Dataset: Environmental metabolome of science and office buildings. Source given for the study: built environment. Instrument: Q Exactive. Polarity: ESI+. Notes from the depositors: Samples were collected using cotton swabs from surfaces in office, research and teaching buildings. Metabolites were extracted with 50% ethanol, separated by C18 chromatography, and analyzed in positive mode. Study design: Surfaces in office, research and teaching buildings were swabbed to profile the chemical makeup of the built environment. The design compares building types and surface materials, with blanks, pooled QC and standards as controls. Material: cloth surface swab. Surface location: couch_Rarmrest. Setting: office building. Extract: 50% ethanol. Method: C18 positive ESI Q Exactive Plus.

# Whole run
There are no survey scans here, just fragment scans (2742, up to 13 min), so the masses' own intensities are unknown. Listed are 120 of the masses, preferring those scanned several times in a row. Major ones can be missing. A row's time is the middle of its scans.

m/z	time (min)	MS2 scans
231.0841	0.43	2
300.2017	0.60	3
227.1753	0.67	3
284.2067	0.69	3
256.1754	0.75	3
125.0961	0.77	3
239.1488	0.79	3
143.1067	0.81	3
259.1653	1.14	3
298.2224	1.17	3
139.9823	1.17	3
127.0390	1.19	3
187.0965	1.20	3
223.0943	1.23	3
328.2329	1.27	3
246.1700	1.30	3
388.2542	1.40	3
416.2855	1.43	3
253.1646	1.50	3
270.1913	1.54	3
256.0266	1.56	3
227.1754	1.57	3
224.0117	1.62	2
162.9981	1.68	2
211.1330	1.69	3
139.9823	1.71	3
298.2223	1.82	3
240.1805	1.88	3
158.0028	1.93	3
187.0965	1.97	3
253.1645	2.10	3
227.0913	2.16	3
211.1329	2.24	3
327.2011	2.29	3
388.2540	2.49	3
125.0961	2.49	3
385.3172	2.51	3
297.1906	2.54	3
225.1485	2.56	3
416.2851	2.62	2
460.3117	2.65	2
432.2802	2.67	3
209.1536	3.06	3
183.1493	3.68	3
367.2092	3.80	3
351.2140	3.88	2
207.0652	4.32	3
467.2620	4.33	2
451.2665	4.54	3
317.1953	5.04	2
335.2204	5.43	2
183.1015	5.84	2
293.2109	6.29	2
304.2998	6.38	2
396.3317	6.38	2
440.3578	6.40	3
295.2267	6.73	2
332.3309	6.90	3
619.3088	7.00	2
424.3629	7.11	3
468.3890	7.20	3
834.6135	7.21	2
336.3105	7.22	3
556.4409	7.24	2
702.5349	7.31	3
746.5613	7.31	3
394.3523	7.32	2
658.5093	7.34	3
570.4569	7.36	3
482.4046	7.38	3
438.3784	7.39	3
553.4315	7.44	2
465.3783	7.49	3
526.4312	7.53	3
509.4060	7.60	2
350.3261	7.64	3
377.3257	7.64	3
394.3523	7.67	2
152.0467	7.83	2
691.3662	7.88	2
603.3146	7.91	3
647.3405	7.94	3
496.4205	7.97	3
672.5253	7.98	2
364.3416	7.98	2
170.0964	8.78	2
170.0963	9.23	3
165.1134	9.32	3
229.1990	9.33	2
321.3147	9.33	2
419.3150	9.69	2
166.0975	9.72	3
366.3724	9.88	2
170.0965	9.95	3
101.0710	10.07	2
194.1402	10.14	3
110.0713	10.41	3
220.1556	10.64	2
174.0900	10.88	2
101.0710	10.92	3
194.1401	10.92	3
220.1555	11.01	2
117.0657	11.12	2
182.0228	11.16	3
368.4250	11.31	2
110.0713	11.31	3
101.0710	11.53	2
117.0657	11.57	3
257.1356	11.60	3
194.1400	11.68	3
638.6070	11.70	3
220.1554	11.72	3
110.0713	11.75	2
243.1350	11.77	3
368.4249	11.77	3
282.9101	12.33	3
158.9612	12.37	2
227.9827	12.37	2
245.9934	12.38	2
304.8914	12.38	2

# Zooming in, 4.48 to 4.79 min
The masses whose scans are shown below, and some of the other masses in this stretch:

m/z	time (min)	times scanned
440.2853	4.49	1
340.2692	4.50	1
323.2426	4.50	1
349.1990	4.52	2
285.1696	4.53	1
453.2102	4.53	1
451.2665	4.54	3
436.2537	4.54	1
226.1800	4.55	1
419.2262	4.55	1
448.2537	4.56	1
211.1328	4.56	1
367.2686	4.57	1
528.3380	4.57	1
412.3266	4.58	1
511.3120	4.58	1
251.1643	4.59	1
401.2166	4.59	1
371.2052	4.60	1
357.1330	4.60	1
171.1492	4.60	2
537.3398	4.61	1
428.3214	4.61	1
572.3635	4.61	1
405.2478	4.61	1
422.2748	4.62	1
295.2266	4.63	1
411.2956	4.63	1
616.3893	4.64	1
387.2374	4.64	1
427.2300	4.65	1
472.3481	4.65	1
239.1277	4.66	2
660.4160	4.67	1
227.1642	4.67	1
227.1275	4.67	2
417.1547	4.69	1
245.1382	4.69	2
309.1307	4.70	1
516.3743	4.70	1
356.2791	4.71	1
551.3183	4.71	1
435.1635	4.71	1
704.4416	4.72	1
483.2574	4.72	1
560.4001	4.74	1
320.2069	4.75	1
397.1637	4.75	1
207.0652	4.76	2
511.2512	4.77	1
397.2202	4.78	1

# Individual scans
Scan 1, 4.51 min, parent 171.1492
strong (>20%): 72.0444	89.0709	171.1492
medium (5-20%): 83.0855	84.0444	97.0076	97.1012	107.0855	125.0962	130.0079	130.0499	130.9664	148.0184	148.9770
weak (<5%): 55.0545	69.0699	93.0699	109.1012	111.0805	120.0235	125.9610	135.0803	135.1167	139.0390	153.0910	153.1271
Ion C9H19N2O+, likely [M+H]+ of C9H18N2O; structure open.
Fragment ions: 55.0545 C4H7+ | 69.0699 C5H9+ | 72.0444 C3H6NO+ | 83.0855 C6H11+ | 84.0444 C4H6NO+ | 89.0709 C3H9N2O+ | 93.0699 C7H9+ | 97.1012 C7H13+ | 107.0855 C8H11+ | 109.1012 C8H13+ | 111.0805 C7H11O+ | 125.0962 C8H13O+ | 171.1492 C9H19N2O+ (precursor)
Structure candidates for C9H18N2O [M+H]+, most likely first: 3-Cyclohexyl-1,1-dimethylurea, CN(C)C(=O)NC1CCCCC1: 0.14 | something else: 0.86

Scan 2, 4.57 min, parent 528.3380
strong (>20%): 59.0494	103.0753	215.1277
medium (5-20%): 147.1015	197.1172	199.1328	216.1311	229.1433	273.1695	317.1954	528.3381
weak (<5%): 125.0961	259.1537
Ion formula probably C24H50NO11+. Another ion of the same compound would help confirm this.
Fragment ions: 59.0494 C3H7O+ | 103.0753 C5H11O2+ | 125.0961 C8H13O+ | 147.1015 C7H15O3+ | 197.1172 C11H17O3+ | 199.1328 C11H19O3+ | 215.1277 C11H19O4+ | 229.1433 C12H21O4+ | 259.1537 C13H23O5+ | 273.1695 C14H25O5+ | 528.3381 C24H50NO11+ (precursor)

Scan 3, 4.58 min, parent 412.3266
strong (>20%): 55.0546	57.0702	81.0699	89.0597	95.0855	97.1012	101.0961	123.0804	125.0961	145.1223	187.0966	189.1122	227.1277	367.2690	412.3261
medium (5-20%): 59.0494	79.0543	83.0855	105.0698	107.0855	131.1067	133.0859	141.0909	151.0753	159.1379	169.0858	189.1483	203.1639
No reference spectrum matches. No confident formula. Losses from the precursor: C2H7N to 367.2690. By mass alone: 159.1379 C9H19O2+, 151.0753 C9H11O2+, 145.1223 C8H17O2+, 141.0909 C8H13O2+, 133.0859 C6H13O3+, 131.1067 C7H15O2+, 125.0961 C8H13O+, 123.0804 C8H11O+, 107.0855 C8H11+, 105.0698 C8H9+, 101.0961 C6H13O+, 97.1012 C7H13+, 95.0855 C7H11+, 89.0597 C4H9O2+, 83.0855 C6H11+, 81.0699 C6H9+, 79.0543 C6H7+, 59.0494 C3H7O+, 57.0702 C4H9+, 55.0546 C4H7+.

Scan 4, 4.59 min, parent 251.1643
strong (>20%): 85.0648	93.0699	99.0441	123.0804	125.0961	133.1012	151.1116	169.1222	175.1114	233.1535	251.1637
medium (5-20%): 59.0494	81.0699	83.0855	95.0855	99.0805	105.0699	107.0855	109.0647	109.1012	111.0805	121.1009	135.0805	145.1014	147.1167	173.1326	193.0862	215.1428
Ion formula C15H23O3+; adduct and structure open.
Fragment ions: 59.0494 C3H7O+ | 81.0699 C6H9+ | 83.0855 C6H11+ | 85.0648 C5H9O+ | 93.0699 C7H9+ | 95.0855 C7H11+ | 99.0441 C5H7O2+ | 99.0805 C6H11O+ | 105.0699 C8H9+ | 107.0855 C8H11+ | 109.0647 C7H9O+ | 109.1012 C8H13+ | 111.0805 C7H11O+ | 121.1009 C9H13+ | 123.0804 C8H11O+ | 125.0961 C8H13O+ | 133.1012 C10H13+ | 135.0805 C9H11O+ | 145.1014 C11H13+ | 147.1167 C11H15+ | 151.1116 C10H15O+ | 169.1222 C10H17O2+ | 173.1326 C13H17+ | 175.1114 C12H15O+ | 193.0862 C11H13O3+ | 215.1428 C15H19O+ | 233.1535 C15H21O2+ | 251.1637 C15H23O3+ (precursor)

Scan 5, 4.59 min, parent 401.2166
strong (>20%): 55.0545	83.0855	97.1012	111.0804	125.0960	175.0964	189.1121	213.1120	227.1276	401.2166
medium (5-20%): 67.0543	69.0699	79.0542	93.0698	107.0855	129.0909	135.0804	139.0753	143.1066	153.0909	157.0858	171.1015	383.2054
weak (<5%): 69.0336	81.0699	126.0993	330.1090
Ion formula probably C20H33O8+.
Fragment ions: 55.0545 C4H7+ | 67.0543 C5H7+ | 69.0336 C4H5O+ | 69.0699 C5H9+ | 79.0542 C6H7+ | 81.0699 C6H9+ | 83.0855 C6H11+ | 93.0698 C7H9+ | 97.1012 C7H13+ | 107.0855 C8H11+ | 111.0804 C7H11O+ | 125.0960 C8H13O+ | 129.0909 C7H13O2+ | 135.0804 C9H11O+ | 139.0753 C8H11O2+ | 143.1066 C8H15O2+ | 153.0909 C9H13O2+ | 157.0858 C8H13O3+ | 171.1015 C9H15O3+ | 175.0964 C8H15O4+ | 189.1121 C9H17O4+ | 213.1120 C11H17O4+ | 227.1276 C12H19O4+ | 383.2054 C20H31O7+ | 401.2166 C20H33O8+ (precursor)

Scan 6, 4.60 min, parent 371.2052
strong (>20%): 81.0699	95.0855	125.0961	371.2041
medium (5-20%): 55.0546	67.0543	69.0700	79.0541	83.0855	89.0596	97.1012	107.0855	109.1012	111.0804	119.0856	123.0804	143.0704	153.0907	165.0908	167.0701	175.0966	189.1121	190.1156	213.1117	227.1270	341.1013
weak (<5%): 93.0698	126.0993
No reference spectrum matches. Candidate ion formulas, none certain: C19H31O7+ 0.41. By mass alone: 143.0704 C7H11O3+, 125.0961 C8H13O+, 123.0804 C8H11O+, 119.0856 C9H11+, 111.0804 C7H11O+, 109.1012 C8H13+, 107.0855 C8H11+, 97.1012 C7H13+, 95.0855 C7H11+, 93.0698 C7H9+, 89.0596 C4H9O2+, 83.0855 C6H11+, 81.0699 C6H9+, 79.0541 C6H7+, 69.0700 C5H9+, 67.0543 C5H7+, 55.0546 C4H7+.

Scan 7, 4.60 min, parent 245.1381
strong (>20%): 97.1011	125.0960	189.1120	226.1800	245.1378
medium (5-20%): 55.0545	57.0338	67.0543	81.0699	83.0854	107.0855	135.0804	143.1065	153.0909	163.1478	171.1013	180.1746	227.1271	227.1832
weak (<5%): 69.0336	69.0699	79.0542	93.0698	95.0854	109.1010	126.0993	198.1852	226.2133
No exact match. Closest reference: Diethyl 2-methyl-3-oxosuccinate, CCOC(=O)C(=O)C(C)C(=O)OCC ([M+H]+ 203.0914), shifted by +42.0470 (+C3H6). Likely C12H20O5, observed as [M+H]+. Treat the relationship as a lead only.
Fragment ions: 55.0545 C4H7+ | 57.0338 C3H5O+ | 67.0543 C5H7+ | 69.0336 C4H5O+ | 69.0699 C5H9+ | 79.0542 C6H7+ | 81.0699 C6H9+ | 83.0854 C6H11+ | 93.0698 C7H9+ | 97.1011 C7H13+ | 107.0855 C8H11+ | 109.1010 C8H13+ | 125.0960 C8H13O+ | 135.0804 C9H11O+ | 153.0909 C9H13O2+ | 171.1013 C9H15O3+ | 189.1120 C9H17O4+ | 245.1378 C12H21O5+ (precursor)

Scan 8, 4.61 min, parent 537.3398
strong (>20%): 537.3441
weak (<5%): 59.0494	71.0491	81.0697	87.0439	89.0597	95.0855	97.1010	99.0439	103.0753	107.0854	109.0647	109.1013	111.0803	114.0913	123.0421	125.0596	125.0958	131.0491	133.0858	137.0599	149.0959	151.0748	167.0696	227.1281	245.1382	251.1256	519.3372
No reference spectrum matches. No confident formula. By mass alone: 149.0959 C10H13O+, 137.0599 C8H9O2+, 133.0858 C6H13O3+, 125.0958 C8H13O+, 125.0596 C7H9O2+, 114.0913 C6H12NO+, 111.0803 C7H11O+, 109.1013 C8H13+, 109.0647 C7H9O+, 107.0854 C8H11+, 103.0753 C5H11O2+, 99.0439 C5H7O2+, 97.1010 C7H13+, 95.0855 C7H11+, 89.0597 C4H9O2+, 87.0439 C4H7O2+, 81.0697 C6H9+, 71.0491 C4H7O+, 59.0494 C3H7O+.

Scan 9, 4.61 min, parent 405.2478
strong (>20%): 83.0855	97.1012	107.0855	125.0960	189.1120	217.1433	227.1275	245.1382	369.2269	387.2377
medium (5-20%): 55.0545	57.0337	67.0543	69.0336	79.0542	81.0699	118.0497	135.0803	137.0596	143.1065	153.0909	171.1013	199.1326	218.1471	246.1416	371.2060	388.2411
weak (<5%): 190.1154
Ion formula probably C20H37O8+.
Fragment ions: 55.0545 C4H7+ | 57.0337 C3H5O+ | 67.0543 C5H7+ | 69.0336 C4H5O+ | 79.0542 C6H7+ | 81.0699 C6H9+ | 83.0855 C6H11+ | 97.1012 C7H13+ | 107.0855 C8H11+ | 125.0960 C8H13O+ | 135.0803 C9H11O+ | 137.0596 C8H9O2+ | 143.1065 C8H15O2+ | 153.0909 C9H13O2+ | 171.1013 C9H15O3+ | 189.1120 C9H17O4+ | 199.1326 C11H19O3+ | 217.1433 C11H21O4+ | 227.1275 C12H19O4+ | 245.1382 C12H21O5+ | 369.2269 C20H33O6+ | 371.2060 C19H31O7+ | 387.2377 C20H35O7+

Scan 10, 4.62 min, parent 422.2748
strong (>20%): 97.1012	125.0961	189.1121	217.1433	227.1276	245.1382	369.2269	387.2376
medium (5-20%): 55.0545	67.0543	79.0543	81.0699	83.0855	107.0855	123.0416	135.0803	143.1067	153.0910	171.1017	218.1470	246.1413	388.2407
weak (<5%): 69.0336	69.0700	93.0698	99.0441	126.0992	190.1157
Ion formula probably C20H40NO8+.
Fragment ions: 55.0545 C4H7+ | 67.0543 C5H7+ | 69.0336 C4H5O+ | 69.0700 C5H9+ | 79.0543 C6H7+ | 81.0699 C6H9+ | 83.0855 C6H11+ | 93.0698 C7H9+ | 97.1012 C7H13+ | 99.0441 C5H7O2+ | 107.0855 C8H11+ | 125.0961 C8H13O+ | 135.0803 C9H11O+ | 143.1067 C8H15O2+ | 153.0910 C9H13O2+ | 171.1017 C9H15O3+ | 189.1121 C9H17O4+ | 217.1433 C11H21O4+ | 227.1276 C12H19O4+ | 245.1382 C12H21O5+ | 369.2269 C20H33O6+ | 387.2376 C20H35O7+

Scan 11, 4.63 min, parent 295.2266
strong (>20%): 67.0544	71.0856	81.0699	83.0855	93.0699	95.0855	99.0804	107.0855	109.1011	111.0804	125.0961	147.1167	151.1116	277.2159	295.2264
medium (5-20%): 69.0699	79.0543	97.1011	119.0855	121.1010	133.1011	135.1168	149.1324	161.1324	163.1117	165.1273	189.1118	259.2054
Ion formula C18H31O3+; adduct and structure open. Class: Fatty Acyls.
Fragment ions: 67.0544 C5H7+ | 69.0699 C5H9+ | 71.0856 C5H11+ | 79.0543 C6H7+ | 81.0699 C6H9+ | 83.0855 C6H11+ | 93.0699 C7H9+ | 95.0855 C7H11+ | 97.1011 C7H13+ | 99.0804 C6H11O+ | 107.0855 C8H11+ | 109.1011 C8H13+ | 111.0804 C7H11O+ | 119.0855 C9H11+ | 121.1010 C9H13+ | 125.0961 C8H13O+ | 133.1011 C10H13+ | 135.1168 C10H15+ | 147.1167 C11H15+ | 149.1324 C11H17+ | 151.1116 C10H15O+ | 161.1324 C12H17+ | 163.1117 C11H15O+ | 165.1273 C11H17O+ | 259.2054 C18H27O+ | 277.2159 C18H29O2+ | 295.2264 C18H31O3+ (precursor)

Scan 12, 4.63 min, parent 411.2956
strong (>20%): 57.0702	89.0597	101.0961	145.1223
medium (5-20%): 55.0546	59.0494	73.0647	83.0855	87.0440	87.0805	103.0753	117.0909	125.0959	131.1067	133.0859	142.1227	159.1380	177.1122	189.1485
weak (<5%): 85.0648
Ion C20H43O8+, likely [M+H]+ of C20H42O8; structure open. Class: Organooxygen compounds.
Fragment ions: 55.0546 C4H7+ | 57.0702 C4H9+ | 59.0494 C3H7O+ | 73.0647 C4H9O+ | 83.0855 C6H11+ | 85.0648 C5H9O+ | 87.0440 C4H7O2+ | 87.0805 C5H11O+ | 89.0597 C4H9O2+ | 101.0961 C6H13O+ | 103.0753 C5H11O2+ | 117.0909 C6H13O2+ | 125.0959 C8H13O+ | 131.1067 C7H15O2+ | 133.0859 C6H13O3+ | 145.1223 C8H17O2+ | 159.1380 C9H19O2+ | 177.1122 C8H17O4+ | 189.1485 C10H21O3+

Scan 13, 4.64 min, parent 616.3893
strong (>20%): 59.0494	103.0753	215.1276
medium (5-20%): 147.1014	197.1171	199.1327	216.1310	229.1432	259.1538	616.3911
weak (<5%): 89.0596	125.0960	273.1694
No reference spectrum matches. No confident formula. By mass alone: 147.1014 C7H15O3+, 103.0753 C5H11O2+, 59.0494 C3H7O+.

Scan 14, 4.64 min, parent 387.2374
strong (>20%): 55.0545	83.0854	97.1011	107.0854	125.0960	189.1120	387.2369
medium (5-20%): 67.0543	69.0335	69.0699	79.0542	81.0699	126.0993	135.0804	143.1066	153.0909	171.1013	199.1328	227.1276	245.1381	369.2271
Ion formula C20H35O7+; adduct and structure open.
Fragment ions: 55.0545 C4H7+ | 67.0543 C5H7+ | 69.0335 C4H5O+ | 69.0699 C5H9+ | 79.0542 C6H7+ | 81.0699 C6H9+ | 83.0854 C6H11+ | 97.1011 C7H13+ | 107.0854 C8H11+ | 125.0960 C8H13O+ | 135.0804 C9H11O+ | 143.1066 C8H15O2+ | 153.0909 C9H13O2+ | 171.1013 C9H15O3+ | 189.1120 C9H17O4+ | 199.1328 C11H19O3+ | 227.1276 C12H19O4+ | 245.1381 C12H21O5+ | 369.2271 C20H33O6+ | 387.2369 C20H35O7+ (precursor)

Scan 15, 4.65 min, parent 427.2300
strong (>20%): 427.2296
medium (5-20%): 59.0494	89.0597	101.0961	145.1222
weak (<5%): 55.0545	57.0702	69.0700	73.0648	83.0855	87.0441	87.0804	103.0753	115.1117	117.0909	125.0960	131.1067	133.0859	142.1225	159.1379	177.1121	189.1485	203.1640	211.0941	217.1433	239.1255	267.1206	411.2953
Ion formula probably C20H36NaO8+.
Fragment ions: 55.0545 C4H7+ | 57.0702 C4H9+ | 59.0494 C3H7O+ | 69.0700 C5H9+ | 73.0648 C4H9O+ | 83.0855 C6H11+ | 87.0441 C4H7O2+ | 87.0804 C5H11O+ | 89.0597 C4H9O2+ | 101.0961 C6H13O+ | 103.0753 C5H11O2+ | 115.1117 C7H15O+ | 117.0909 C6H13O2+ | 125.0960 C8H13O+ | 131.1067 C7H15O2+ | 133.0859 C6H13O3+ | 145.1222 C8H17O2+ | 159.1379 C9H19O2+ | 177.1121 C8H17O4+ | 189.1485 C10H21O3+ | 203.1640 C11H23O3+ | 211.0941 C9H16NaO4+ | 217.1433 C11H21O4+ | 239.1255 C11H20NaO4+ | 267.1206 C12H20NaO5+ | 427.2296 C20H36NaO8+ (precursor)
Structure candidates for C20H36O8 [M+Na]+, most likely first: bis[2-(2-butoxyethoxy)ethyl] (Z)-but-2-enedioate, CCCCOCCOCCOC(=O)C=CC(=O)OCCOCCOCCCC: 0.14 | something else: 0.86

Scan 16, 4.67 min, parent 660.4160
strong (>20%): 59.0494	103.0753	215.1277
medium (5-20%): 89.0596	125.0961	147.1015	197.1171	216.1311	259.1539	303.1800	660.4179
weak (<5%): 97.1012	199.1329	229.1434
Ion formula probably C30H62NO14+. The call may need more than this one scan.
Fragment ions: 59.0494 C3H7O+ | 89.0596 C4H9O2+ | 97.1012 C7H13+ | 103.0753 C5H11O2+ | 125.0961 C8H13O+ | 147.1015 C7H15O3+ | 197.1171 C11H17O3+ | 199.1329 C11H19O3+ | 215.1277 C11H19O4+ | 229.1434 C12H21O4+ | 259.1539 C13H23O5+ | 303.1800 C15H27O6+ | 660.4179 C30H62NO14+ (precursor)

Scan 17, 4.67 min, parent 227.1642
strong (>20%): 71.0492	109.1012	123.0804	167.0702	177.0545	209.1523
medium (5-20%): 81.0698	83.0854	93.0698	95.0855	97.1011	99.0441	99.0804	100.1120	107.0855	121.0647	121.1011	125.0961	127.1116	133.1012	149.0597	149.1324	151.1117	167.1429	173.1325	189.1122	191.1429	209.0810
Ion C13H23O3+, likely [M+H]+ of C13H22O3; structure open.
Fragment ions: 71.0492 C4H7O+ | 81.0698 C6H9+ | 83.0854 C6H11+ | 93.0698 C7H9+ | 95.0855 C7H11+ | 97.1011 C7H13+ | 99.0441 C5H7O2+ | 99.0804 C6H11O+ | 107.0855 C8H11+ | 109.1012 C8H13+ | 121.0647 C8H9O+ | 121.1011 C9H13+ | 123.0804 C8H11O+ | 125.0961 C8H13O+ | 127.1116 C8H15O+ | 133.1012 C10H13+ | 149.1324 C11H17+ | 151.1117 C10H15O+ | 167.1429 C11H19O+ | 173.1325 C13H17+ | 191.1429 C13H19O+

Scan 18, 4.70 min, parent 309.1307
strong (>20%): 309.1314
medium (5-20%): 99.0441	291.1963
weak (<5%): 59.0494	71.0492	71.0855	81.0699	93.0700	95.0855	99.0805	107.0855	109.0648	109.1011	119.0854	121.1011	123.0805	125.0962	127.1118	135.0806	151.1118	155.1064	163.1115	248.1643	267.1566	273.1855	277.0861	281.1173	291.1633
[M+Na]+ of C14H22O6; best candidate, uncertain: C=C(C)C(=O)OCCOCCOCCOC(=O)C(=C)C. Another ion of the same compound would help confirm this.
Fragment ions: 59.0494 C3H7O+ | 71.0492 C4H7O+ | 71.0855 C5H11+ | 81.0699 C6H9+ | 93.0700 C7H9+ | 95.0855 C7H11+ | 99.0441 C5H7O2+ | 99.0805 C6H11O+ | 107.0855 C8H11+ | 109.0648 C7H9O+ | 109.1011 C8H13+ | 119.0854 C9H11+ | 121.1011 C9H13+ | 123.0805 C8H11O+ | 125.0962 C8H13O+ | 127.1118 C8H15O+ | 135.0806 C9H11O+ | 151.1118 C10H15O+ | 155.1064 C9H15O2+ | 163.1115 C11H15O+ | 309.1314 C14H22NaO6+ (precursor)

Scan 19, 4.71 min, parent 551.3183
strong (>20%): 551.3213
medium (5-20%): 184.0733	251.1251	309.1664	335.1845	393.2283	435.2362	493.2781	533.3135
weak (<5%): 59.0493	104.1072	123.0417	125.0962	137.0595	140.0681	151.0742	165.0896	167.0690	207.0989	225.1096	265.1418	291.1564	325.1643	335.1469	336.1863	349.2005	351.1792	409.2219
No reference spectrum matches. No confident formula. By mass alone: 125.0962 C8H13O+, 104.1072 C5H14NO+, 59.0493 C3H7O+.

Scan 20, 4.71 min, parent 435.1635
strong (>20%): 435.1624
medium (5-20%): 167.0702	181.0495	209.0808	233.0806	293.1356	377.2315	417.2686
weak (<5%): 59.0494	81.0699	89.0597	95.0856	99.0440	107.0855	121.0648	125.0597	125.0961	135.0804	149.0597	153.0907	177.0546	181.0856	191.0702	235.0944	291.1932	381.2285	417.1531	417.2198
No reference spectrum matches. Candidate ion formulas, none certain: C20H28NaO9+ 0.16. Losses from the precursor: H2O to 417.1531. By mass alone: 135.0804 C9H11O+, 125.0961 C8H13O+, 125.0597 C7H9O2+, 121.0648 C8H9O+, 107.0855 C8H11+, 99.0440 C5H7O2+, 95.0856 C7H11+, 89.0597 C4H9O2+, 81.0699 C6H9+, 59.0494 C3H7O+.

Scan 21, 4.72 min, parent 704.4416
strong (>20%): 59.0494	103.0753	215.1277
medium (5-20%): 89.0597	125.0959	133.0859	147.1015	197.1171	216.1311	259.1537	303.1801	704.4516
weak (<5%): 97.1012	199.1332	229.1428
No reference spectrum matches. Candidate ion formulas, none certain: C32H66NO15+ 0.50. By mass alone: 147.1015 C7H15O3+, 133.0859 C6H13O3+, 125.0959 C8H13O+, 103.0753 C5H11O2+, 89.0597 C4H9O2+, 59.0494 C3H7O+.

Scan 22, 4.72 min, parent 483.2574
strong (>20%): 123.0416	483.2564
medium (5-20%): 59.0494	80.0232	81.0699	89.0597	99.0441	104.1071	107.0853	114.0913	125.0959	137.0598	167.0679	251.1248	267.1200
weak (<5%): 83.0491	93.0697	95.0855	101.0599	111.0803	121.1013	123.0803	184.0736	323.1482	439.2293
Ion formula probably C23H40NaO9+.
Fragment ions: 59.0494 C3H7O+ | 81.0699 C6H9+ | 83.0491 C5H7O+ | 89.0597 C4H9O2+ | 93.0697 C7H9+ | 95.0855 C7H11+ | 99.0441 C5H7O2+ | 101.0599 C5H9O2+ | 107.0853 C8H11+ | 111.0803 C7H11O+ | 121.1013 C9H13+ | 123.0416 C5H8NaO2+ | 123.0803 C8H11O+ | 125.0959 C8H13O+ | 137.0598 C8H9O2+ | 167.0679 C7H12NaO3+ | 251.1248 C12H20NaO4+ | 267.1200 C12H20NaO5+ | 439.2293 C21H36NaO8+ | 483.2564 C23H40NaO9+ (precursor)

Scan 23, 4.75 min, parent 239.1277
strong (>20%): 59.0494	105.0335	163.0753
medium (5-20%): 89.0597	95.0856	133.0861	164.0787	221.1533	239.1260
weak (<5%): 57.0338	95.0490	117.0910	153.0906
Ion C13H19O4+, likely [M+H]+ of C13H18O4; structure open. Class: Benzene and substituted derivatives.
Fragment ions: 57.0338 C3H5O+ | 59.0494 C3H7O+ | 89.0597 C4H9O2+ | 95.0490 C6H7O+ | 95.0856 C7H11+ | 105.0335 C7H5O+ | 117.0910 C6H13O2+ | 133.0861 C6H13O3+ | 153.0906 C9H13O2+ | 163.0753 C10H11O2+ | 239.1260 C13H19O4+ (precursor)
Structure candidates for C13H18O4 [M+H]+, most likely first: 1-(2-hydroxypropoxy)propan-2-yl benzoate, CC(O)COCC(C)OC(=O)c1ccccc1: 0.10 | something else: 0.90

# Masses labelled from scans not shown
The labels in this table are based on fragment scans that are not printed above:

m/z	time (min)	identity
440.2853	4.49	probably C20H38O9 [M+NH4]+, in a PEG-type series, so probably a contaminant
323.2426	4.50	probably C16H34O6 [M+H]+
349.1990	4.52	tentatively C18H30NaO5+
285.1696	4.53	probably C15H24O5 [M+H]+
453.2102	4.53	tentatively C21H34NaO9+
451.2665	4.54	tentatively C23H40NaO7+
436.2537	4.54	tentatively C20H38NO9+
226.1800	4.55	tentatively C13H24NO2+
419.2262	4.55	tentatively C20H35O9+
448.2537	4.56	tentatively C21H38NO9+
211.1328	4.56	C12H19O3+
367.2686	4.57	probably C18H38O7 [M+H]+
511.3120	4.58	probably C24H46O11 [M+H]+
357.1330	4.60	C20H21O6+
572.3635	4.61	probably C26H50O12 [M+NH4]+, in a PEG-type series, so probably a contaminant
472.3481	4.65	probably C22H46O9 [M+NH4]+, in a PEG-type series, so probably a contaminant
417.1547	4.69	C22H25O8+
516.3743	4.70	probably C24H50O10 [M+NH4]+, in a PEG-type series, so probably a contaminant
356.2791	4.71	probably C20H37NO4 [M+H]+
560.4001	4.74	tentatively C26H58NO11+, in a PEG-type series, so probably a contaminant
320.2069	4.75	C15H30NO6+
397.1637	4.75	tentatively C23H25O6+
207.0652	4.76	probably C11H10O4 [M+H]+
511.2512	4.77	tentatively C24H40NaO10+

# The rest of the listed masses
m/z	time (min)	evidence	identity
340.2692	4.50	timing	probably [M+NH4]+ of the molecule that gives 323.2426 (C16H34O6)
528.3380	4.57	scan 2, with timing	probably [M+NH4]+ of the molecule that gives 511.3120 (C24H46O11)
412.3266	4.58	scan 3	no label
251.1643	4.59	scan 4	C15H23O3+
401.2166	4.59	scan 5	tentatively C20H33O8+
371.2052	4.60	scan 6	no label
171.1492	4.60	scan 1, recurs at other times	probably C9H18N2O [M+H]+ (perhaps background, or a peak's tail)
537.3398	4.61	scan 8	no label
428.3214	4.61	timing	probably [M+NH4]+ of the molecule that gives 411.2956 (C20H42O8)
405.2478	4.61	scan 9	tentatively C20H37O8+
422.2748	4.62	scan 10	tentatively C20H40NO8+
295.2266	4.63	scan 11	C18H31O3+
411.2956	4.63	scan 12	probably C20H42O8 [M+H]+
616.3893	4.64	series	probably a PEG-type polymer or detergent, in a series with steps of C2H4O
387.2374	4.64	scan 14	C20H35O7+
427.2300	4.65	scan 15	tentatively C20H36NaO8+
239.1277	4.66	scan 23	probably C13H18O4 [M+H]+
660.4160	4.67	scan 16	tentatively C30H62NO14+, in a PEG-type series, so probably a contaminant
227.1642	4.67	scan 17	probably C13H22O3 [M+H]+
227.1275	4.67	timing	probably [M+H-H2O]+ of the molecule that gives 245.1382 (C12H20O5)
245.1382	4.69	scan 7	probably C12H20O5 [M+H]+
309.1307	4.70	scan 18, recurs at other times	tentatively C=C(C)C(=O)OCCOCCOCCOC(=O)C(=C)C, C14H22O6 [M+Na]+, usually a lab contaminant (perhaps background, or a peak's tail)
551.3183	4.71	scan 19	no label
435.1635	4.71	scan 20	no label
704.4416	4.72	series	probably a PEG-type polymer or detergent, in a series with steps of C2H4O
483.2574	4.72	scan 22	tentatively C23H40NaO9+
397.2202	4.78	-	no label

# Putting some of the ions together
- At 4.50 min, 2 masses probably come from one molecule, C16H34O6: 323.2426 [M+H]+ and 340.2692 [M+NH4]+.
- At 4.58 min, 2 masses probably come from one molecule, C24H46O11: 511.3120 [M+H]+ and 528.3380 [M+NH4]+.
- At 4.63 min, 2 masses probably come from one molecule, C20H42O8: 411.2956 [M+H]+ and 428.3214 [M+NH4]+.
- At 4.69 min, 2 masses probably come from one molecule, C12H20O5: 245.1382 [M+H]+ and 227.1275 [M+H-H2O]+.